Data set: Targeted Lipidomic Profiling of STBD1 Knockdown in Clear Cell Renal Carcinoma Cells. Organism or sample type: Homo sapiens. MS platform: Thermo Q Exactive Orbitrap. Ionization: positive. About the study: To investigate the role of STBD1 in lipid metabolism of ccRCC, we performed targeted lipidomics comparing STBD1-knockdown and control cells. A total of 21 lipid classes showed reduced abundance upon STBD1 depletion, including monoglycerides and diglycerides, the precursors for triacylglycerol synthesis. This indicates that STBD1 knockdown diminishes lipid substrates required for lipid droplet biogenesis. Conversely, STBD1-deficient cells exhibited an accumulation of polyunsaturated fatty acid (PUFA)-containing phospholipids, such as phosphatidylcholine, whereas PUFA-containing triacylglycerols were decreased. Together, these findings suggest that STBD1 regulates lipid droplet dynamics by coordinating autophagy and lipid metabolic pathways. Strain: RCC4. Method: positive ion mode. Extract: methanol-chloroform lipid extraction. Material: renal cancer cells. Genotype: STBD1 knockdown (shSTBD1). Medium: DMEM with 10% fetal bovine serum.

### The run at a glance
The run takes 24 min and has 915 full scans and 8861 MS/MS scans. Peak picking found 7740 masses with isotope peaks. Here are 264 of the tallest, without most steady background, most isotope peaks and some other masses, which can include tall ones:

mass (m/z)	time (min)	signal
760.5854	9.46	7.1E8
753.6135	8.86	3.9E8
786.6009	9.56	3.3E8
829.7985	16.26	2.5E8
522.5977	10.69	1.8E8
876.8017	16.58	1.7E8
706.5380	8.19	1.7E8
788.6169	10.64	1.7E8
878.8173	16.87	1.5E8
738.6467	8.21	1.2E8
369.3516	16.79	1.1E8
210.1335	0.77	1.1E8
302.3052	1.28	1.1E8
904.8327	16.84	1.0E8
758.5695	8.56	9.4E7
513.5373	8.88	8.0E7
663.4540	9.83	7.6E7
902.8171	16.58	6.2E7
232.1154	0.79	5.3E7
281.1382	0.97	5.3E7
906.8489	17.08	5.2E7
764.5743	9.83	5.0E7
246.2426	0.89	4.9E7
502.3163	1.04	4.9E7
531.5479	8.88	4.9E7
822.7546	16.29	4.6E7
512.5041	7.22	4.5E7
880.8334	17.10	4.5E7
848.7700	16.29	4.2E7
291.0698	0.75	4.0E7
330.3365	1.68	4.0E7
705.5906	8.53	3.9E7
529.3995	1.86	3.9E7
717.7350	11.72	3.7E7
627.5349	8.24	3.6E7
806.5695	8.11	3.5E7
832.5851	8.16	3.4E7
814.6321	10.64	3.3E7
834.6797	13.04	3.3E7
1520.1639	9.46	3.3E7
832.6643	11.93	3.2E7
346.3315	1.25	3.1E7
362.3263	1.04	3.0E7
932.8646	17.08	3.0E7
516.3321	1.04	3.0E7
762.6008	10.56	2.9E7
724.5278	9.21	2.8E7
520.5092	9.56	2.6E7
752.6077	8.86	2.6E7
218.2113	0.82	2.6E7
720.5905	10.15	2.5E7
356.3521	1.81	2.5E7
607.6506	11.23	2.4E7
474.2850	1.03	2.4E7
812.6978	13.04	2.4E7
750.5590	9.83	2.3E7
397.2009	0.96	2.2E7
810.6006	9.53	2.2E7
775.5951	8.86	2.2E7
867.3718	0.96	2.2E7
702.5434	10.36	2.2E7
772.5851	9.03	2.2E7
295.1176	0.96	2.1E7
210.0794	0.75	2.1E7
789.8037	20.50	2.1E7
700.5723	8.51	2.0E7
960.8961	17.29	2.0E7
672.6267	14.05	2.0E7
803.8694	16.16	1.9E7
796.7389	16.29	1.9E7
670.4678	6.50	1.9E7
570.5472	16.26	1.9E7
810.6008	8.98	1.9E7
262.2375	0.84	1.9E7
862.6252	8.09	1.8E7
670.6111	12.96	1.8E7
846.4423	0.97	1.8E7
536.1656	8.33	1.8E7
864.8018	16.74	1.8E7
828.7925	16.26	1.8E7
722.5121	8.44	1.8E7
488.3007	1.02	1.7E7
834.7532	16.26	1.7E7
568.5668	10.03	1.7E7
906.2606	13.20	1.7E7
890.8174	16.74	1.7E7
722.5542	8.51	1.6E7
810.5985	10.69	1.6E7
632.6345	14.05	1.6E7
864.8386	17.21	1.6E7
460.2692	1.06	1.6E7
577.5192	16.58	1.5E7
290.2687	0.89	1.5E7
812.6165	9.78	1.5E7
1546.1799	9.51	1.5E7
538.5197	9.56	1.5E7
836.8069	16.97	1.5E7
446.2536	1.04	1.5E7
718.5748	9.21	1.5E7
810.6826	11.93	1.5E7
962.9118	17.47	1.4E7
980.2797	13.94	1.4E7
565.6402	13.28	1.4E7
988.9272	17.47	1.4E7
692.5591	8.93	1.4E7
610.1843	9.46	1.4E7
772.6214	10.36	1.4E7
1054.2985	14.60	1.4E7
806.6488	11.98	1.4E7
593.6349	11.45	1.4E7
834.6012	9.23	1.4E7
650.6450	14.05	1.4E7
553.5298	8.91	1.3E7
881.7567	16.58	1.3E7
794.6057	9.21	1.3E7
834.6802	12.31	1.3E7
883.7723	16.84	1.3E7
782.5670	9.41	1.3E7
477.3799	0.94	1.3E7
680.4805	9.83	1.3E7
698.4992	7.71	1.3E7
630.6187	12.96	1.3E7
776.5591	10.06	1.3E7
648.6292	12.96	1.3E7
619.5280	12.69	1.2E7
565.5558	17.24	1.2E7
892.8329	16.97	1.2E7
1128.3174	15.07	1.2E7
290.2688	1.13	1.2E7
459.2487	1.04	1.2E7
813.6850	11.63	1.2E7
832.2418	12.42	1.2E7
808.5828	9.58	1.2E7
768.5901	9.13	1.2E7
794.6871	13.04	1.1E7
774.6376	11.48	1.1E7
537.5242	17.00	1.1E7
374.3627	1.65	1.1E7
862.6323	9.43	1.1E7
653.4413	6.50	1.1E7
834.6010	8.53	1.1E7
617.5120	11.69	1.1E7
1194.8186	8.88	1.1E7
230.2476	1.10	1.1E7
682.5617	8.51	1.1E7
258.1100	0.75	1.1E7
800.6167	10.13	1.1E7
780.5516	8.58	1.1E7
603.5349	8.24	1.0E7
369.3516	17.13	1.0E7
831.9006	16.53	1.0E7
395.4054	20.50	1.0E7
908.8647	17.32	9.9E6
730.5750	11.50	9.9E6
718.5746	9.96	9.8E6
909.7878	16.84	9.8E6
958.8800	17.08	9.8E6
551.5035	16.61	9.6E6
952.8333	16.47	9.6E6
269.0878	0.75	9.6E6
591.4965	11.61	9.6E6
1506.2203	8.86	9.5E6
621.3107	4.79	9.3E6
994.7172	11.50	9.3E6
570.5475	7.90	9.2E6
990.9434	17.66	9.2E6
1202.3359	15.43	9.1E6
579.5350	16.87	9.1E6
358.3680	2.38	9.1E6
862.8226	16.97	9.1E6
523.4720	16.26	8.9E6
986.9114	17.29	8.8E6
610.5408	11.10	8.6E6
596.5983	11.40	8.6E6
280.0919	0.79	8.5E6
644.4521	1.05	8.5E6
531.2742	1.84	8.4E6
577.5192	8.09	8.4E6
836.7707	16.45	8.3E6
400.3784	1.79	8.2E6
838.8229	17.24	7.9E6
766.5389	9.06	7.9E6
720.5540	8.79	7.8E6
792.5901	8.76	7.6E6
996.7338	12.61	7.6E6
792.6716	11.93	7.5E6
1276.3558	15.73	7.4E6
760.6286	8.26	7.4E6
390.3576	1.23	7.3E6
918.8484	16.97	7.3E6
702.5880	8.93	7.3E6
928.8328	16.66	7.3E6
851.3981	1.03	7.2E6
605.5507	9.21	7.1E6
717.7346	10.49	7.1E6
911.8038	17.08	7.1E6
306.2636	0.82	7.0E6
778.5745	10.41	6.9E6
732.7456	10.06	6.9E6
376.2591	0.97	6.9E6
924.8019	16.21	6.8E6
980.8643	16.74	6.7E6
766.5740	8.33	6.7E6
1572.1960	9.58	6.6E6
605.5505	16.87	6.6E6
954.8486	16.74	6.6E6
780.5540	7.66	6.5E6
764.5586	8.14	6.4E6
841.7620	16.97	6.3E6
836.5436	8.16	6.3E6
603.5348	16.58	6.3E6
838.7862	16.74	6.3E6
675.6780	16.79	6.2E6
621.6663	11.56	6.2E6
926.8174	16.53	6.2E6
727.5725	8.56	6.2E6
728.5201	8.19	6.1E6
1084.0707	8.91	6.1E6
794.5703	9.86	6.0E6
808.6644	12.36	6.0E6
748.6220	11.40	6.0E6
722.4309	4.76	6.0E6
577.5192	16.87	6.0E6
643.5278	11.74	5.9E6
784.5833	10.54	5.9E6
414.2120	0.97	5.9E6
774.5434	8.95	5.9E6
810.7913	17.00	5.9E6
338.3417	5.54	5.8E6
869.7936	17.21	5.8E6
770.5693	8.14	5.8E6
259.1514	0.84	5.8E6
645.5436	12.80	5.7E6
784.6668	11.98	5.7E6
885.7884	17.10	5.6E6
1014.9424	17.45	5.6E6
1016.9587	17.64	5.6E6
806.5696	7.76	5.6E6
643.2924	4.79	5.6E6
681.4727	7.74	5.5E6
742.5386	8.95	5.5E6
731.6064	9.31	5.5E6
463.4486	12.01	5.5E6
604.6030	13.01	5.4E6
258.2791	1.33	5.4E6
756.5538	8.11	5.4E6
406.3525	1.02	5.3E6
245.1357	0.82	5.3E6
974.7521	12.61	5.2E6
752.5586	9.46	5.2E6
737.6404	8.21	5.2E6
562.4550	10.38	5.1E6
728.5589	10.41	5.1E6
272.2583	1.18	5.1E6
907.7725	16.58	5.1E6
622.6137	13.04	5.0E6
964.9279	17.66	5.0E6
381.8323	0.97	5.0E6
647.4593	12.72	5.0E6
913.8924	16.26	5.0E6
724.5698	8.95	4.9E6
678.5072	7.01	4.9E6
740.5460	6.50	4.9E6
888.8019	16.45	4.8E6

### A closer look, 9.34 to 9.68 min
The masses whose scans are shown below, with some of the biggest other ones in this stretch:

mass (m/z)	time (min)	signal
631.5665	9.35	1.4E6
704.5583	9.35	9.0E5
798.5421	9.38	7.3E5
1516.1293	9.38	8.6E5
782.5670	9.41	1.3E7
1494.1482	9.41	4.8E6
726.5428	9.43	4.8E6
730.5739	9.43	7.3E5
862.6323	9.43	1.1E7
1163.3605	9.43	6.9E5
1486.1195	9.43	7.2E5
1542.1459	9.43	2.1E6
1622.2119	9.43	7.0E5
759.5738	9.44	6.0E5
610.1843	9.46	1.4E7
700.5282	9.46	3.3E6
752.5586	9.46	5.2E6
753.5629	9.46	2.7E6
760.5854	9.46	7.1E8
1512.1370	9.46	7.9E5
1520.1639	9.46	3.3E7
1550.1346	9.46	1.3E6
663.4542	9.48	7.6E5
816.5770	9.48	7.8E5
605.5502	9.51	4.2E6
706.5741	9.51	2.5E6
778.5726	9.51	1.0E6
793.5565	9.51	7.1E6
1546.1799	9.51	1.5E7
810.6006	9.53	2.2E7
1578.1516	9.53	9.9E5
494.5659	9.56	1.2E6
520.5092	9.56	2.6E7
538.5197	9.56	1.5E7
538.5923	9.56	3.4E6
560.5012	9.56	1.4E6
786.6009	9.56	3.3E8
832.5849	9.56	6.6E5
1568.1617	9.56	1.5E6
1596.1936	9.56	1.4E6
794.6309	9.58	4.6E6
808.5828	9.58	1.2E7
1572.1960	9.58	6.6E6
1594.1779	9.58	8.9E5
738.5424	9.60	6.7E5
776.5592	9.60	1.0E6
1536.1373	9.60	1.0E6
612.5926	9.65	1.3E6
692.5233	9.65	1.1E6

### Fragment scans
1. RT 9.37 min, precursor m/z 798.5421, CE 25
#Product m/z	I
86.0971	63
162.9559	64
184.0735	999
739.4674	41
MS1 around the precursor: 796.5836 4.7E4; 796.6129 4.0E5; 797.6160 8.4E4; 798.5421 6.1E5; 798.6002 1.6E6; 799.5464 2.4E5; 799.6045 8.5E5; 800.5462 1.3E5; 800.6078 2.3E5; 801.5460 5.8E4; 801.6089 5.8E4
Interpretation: Likely formula C42H82NO8P ([M+K]+, ion C42H82KNO8P+). Estimated probability 0.88. Likely class: Glycerophospholipids. The spectrum may be mixed.
Peak formulas, by exact mass:
- 86.0971 C5H12N+
- 162.9559 C2H5KO4P+

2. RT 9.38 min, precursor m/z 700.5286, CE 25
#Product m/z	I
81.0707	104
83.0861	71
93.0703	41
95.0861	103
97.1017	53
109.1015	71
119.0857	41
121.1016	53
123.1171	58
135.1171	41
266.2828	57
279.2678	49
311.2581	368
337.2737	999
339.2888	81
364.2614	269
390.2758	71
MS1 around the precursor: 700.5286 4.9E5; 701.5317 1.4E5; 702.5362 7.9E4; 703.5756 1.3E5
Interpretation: Composition C39H75NO7P+; not identified further.

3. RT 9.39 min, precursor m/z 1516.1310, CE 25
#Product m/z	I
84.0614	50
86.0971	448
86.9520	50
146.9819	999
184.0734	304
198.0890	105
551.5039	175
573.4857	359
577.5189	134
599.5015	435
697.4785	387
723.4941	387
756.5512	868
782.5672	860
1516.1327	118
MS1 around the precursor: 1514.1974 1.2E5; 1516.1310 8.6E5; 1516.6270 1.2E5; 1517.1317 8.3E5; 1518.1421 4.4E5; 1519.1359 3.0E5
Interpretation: Ion formula probably C84H161N2O16P2+. Another ion of the same compound would help confirm this. Some main peaks are unassigned, so the spectrum may be mixed.

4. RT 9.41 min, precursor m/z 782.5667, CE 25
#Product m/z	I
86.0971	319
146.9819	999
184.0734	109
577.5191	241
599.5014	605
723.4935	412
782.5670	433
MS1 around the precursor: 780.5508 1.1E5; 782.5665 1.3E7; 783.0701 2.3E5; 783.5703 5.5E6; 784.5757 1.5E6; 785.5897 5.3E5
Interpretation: Elutes with scan 1, and the two masses fit one molecule, C42H82NO8P, as [M+K]+ there and [M+Na]+ here. The ion is then C42H82NNaO8P+.
Peak formulas, by exact mass:
- 86.0971 C5H12N+
- 146.9819 C2H5NaO4P+
- 577.5191 C35H70NaO4+
- 782.5670 precursor

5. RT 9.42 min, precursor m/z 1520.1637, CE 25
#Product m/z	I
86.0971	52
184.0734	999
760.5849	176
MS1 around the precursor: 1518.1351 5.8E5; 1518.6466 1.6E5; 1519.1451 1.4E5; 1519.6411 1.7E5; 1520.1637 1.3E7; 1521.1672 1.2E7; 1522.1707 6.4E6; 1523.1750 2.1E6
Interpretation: Likely the lipid PC 34:1 (C42H82NO8P, [2M+H]+). Another ion of the same compound would help confirm this. Estimated probability 0.87.
Peak formulas, by exact mass:
- 86.0971 C5H12N+
- 184.0734 C5H15NO4P+

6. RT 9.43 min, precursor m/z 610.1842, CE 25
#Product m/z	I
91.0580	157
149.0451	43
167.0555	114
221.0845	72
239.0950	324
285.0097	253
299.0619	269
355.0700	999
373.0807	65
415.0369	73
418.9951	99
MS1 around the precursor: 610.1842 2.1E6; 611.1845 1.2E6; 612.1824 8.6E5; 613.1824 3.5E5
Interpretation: Likely siloxane background ion. Estimated probability 0.95.

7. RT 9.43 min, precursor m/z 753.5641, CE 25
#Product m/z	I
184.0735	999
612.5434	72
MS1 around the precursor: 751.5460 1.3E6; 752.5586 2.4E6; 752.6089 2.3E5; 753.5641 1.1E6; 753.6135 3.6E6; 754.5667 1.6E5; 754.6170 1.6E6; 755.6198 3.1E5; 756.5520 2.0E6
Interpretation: Composition C43H79NO7P+; not identified further. Estimated probability 0.95. Likely class: Glycerophospholipids. The selected precursor is its M+1 isotope peak. The spectrum may be mixed.

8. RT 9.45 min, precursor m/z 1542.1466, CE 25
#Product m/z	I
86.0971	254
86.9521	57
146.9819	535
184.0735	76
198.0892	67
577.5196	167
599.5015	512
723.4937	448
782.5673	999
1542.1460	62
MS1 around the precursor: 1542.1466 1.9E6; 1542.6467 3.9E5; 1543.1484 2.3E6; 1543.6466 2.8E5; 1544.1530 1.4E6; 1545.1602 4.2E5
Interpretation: Comes out with scan 5, and the two masses fit one molecule, C42H82NO8P, as [2M+H]+ there and [2M+Na]+ here. That would make the ion C84H164N2NaO16P2+.

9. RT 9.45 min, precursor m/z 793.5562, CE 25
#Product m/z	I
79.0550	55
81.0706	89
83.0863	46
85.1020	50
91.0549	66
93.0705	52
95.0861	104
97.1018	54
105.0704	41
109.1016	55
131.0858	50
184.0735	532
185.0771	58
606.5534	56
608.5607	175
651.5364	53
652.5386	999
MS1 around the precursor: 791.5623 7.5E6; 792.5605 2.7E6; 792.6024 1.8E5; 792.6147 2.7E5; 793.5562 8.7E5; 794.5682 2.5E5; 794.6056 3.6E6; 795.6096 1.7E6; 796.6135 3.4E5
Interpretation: Composition C45H79NO8P+; not identified further. The selected precursor is its M+1 isotope peak. Estimated probability 0.97.

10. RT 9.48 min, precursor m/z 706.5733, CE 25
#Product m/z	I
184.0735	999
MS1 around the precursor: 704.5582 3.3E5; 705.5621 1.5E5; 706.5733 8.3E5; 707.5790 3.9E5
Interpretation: Likely formula C39H80NO7P ([M+H]+, ion C39H81NO7P+). Estimated probability 0.89. Likely class: Glycerophospholipids.
Peak formulas, by exact mass:
- 184.0735 C5H15NO4P+

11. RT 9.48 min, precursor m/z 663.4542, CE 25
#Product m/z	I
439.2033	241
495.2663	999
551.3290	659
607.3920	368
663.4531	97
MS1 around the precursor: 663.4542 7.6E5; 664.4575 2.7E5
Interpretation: [M+H]+ of C42H63O4P, probably Tris(2,4-di-tert-butylphenyl)phosphate, CC(C)(C)c1ccc(OP(=O)(Oc2ccc(C(C)(C)C)cc2C(C)(C)C)Oc2ccc(C(C)(C)C)cc2C(C)(C)C)c(C(C)(C)C)c1.

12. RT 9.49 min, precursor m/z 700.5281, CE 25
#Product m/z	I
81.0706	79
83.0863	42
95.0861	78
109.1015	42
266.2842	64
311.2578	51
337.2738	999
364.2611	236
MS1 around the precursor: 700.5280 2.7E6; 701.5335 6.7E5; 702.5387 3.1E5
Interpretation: Composition C39H75NO7P+; not identified further.

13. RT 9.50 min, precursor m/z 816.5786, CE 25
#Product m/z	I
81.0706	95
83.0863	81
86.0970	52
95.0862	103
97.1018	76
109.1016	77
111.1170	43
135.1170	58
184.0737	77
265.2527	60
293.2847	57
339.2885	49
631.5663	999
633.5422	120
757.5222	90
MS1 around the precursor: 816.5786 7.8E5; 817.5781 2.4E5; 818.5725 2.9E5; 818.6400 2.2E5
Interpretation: Composition C44H83NO10P+; not identified further.

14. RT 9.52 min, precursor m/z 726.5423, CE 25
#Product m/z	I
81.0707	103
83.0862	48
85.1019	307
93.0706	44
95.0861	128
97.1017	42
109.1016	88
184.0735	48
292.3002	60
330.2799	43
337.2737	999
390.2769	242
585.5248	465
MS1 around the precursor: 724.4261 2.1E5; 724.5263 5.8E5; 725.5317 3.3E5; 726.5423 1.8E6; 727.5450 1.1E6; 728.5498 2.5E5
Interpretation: Composition C41H77NO7P+; not identified further.

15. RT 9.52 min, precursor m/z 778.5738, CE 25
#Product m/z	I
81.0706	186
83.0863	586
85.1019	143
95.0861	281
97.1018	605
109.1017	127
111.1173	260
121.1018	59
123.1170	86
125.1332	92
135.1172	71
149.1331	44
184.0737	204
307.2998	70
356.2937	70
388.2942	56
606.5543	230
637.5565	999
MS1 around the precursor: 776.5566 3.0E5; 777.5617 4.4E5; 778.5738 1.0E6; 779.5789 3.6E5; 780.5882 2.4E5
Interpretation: Ion formula probably C45H81NO7P+. The call may need more than this one scan. Estimated probability 0.63.
Peak formulas, by exact mass:
- 81.0706 C6H9+
- 83.0863 C6H11+
- 85.1019 C6H13+
- 95.0861 C7H11+
- 97.1018 C7H13+
- 109.1017 C8H13+
- 111.1173 C8H15+
- 121.1018 C9H13+
- 123.1170 C9H15+
- 125.1332 C9H17+
- 135.1172 C10H15+
- 149.1331 C11H17+
- 184.0737 C5H15NO4P+

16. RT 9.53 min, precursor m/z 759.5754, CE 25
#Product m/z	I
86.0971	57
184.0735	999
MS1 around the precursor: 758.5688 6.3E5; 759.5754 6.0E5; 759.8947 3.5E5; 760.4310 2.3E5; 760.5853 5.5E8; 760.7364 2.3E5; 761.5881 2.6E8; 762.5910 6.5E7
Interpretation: Likely the lipid PC 34:2 (C42H80NO8P, [M+H]+). The selected precursor is its M+1 isotope peak. Estimated probability 0.88.

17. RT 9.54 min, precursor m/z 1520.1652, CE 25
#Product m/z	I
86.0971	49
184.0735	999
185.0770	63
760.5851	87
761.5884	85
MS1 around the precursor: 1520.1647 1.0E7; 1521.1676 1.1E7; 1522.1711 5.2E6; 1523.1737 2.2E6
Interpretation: Likely the lipid PC 34:1 (C42H82NO8P, [2M+H]+). Another ion of the same compound would help confirm this. Estimated probability 0.87.
Peak formulas, by exact mass:
- 86.0971 C5H12N+
- 184.0735 C5H15NO4P+

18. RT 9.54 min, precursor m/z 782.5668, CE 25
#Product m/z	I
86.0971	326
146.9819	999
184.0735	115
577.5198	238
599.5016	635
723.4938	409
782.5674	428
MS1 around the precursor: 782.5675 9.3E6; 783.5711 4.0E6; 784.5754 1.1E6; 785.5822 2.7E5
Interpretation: Comes out with scan 1, and together they fit one molecule, C42H82NO8P, as [M+K]+ there and [M+Na]+ here. Likely the lipid PC 34:1 (C42H82NO8P, [M+Na]+). Estimated probability 0.78.
Peak formulas, by exact mass:
- 86.0971 C5H12N+
- 146.9819 C2H5NaO4P+
- 577.5198 C35H70NaO4+
- 782.5674 precursor

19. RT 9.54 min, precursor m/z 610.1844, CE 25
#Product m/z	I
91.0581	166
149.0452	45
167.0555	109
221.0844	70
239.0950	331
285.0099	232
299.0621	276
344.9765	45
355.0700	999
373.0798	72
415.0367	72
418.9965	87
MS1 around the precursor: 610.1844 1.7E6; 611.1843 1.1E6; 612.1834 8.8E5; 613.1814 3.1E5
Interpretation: Likely siloxane background ion. Estimated probability 0.95.

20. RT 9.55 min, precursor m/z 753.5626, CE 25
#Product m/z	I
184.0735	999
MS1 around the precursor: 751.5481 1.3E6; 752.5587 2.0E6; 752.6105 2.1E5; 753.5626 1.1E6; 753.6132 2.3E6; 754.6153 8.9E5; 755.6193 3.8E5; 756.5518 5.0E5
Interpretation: Likely the lipid PE O-38:5 (C43H78NO7P, [M+H]+). The selected precursor is its M+1 isotope peak. Estimated probability 0.86. The spectrum may be mixed.

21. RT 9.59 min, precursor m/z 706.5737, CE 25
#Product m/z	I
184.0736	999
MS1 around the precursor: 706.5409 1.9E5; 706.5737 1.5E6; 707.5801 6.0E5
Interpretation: Likely formula C39H80NO7P ([M+H]+, ion C39H81NO7P+). Estimated probability 0.89. Likely class: Glycerophospholipids.
Peak formulas, by exact mass:
- 184.0736 C5H15NO4P+

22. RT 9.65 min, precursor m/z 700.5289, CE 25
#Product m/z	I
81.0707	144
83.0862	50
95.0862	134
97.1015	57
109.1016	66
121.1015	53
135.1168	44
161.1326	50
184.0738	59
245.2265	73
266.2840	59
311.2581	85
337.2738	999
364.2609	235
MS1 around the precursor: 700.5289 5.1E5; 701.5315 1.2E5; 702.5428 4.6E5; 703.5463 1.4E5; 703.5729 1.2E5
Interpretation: Composition C39H75NO7P+; not identified further.

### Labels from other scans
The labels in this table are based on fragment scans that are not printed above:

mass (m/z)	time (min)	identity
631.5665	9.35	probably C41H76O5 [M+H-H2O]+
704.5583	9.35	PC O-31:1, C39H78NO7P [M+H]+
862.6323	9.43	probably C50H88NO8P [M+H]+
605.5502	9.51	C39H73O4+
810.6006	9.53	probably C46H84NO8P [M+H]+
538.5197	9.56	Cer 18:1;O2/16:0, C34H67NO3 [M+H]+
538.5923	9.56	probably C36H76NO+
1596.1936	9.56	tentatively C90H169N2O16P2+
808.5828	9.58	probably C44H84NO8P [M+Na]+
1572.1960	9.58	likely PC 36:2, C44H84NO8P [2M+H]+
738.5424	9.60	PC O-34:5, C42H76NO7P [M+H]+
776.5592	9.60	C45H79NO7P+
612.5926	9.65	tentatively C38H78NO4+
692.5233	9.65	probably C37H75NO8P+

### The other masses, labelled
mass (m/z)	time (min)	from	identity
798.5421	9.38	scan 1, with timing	probably [M+K]+ of the molecule that gives 782.5670 (likely PC 34:1)
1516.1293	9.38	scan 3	tentatively C84H161N2O16P2+ (the spectrum may be mixed)
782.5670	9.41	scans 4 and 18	likely PC 34:1, C42H82NO8P [M+Na]+
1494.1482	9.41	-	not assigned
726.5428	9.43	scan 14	probably C41H77NO7P+
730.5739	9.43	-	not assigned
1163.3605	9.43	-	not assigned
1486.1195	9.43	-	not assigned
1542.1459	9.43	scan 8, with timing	probably [2M+Na]+ of the molecule that gives 782.5670 (likely PC 34:1)
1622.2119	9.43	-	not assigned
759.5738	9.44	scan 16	perhaps an isotope peak of C42H81NO8P+
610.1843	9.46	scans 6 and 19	probably a siloxane background ion
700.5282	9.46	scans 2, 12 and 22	probably C39H75NO7P+
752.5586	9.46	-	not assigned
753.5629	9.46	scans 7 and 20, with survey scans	probably an isotope peak of 752.5586
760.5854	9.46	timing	probably [M+H]+ of the molecule that gives 782.5670 (likely PC 34:1)
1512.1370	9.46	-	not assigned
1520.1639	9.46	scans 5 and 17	likely PC 34:1, C42H82NO8P [2M+H]+
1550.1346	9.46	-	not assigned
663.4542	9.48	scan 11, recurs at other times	likely Tris(2,4-di-tert-butylphenyl)phosphate, C42H63O4P [M+H]+, usually a lab contaminant (perhaps background, or a peak's tail)
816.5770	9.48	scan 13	probably C44H83NO10P+
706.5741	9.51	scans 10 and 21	probably C39H80NO7P [M+H]+
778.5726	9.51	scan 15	tentatively C45H81NO7P+
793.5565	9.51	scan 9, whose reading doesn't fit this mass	not assigned
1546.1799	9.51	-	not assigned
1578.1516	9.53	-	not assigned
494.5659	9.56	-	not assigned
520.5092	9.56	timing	probably [M+H-H2O]+ of the molecule that gives 538.5197 (Cer 18:1;O2/16:0)
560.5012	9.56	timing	probably [M+Na]+ of the molecule that gives 538.5197 (Cer 18:1;O2/16:0)
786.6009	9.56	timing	probably [M+H]+ of the molecule that gives 1572.1960 (likely PC 36:2)
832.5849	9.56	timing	probably [M+Na]+ of the molecule that gives 810.6006 (C46H84NO8P)
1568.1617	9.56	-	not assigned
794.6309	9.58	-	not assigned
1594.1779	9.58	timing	probably [2M+Na]+ of the molecule that gives 1572.1960 (likely PC 36:2)
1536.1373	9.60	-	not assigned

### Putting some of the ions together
- At 9.41 min, 4 masses probably come from one molecule, likely PC 34:1 (C42H82NO8P): 782.5670 [M+Na]+, 760.5854 [M+H]+, 798.5421 [M+K]+ and 1542.1459 [2M+Na]+.
- At 9.53 min, 2 masses probably come from one molecule, C46H84NO8P: 810.6006 [M+H]+ and 832.5849 [M+Na]+.
- At 9.56 min, 3 masses probably come from one molecule, Cer 18:1;O2/16:0 (C34H67NO3): 538.5197 [M+H]+, 560.5012 [M+Na]+ and 520.5092 [M+H-H2O]+.
- At 9.58 min, 3 masses probably come from one molecule, likely PC 36:2 (C44H84NO8P): 1572.1960 [2M+H]+, 786.6009 [M+H]+ and 1594.1779 [2M+Na]+.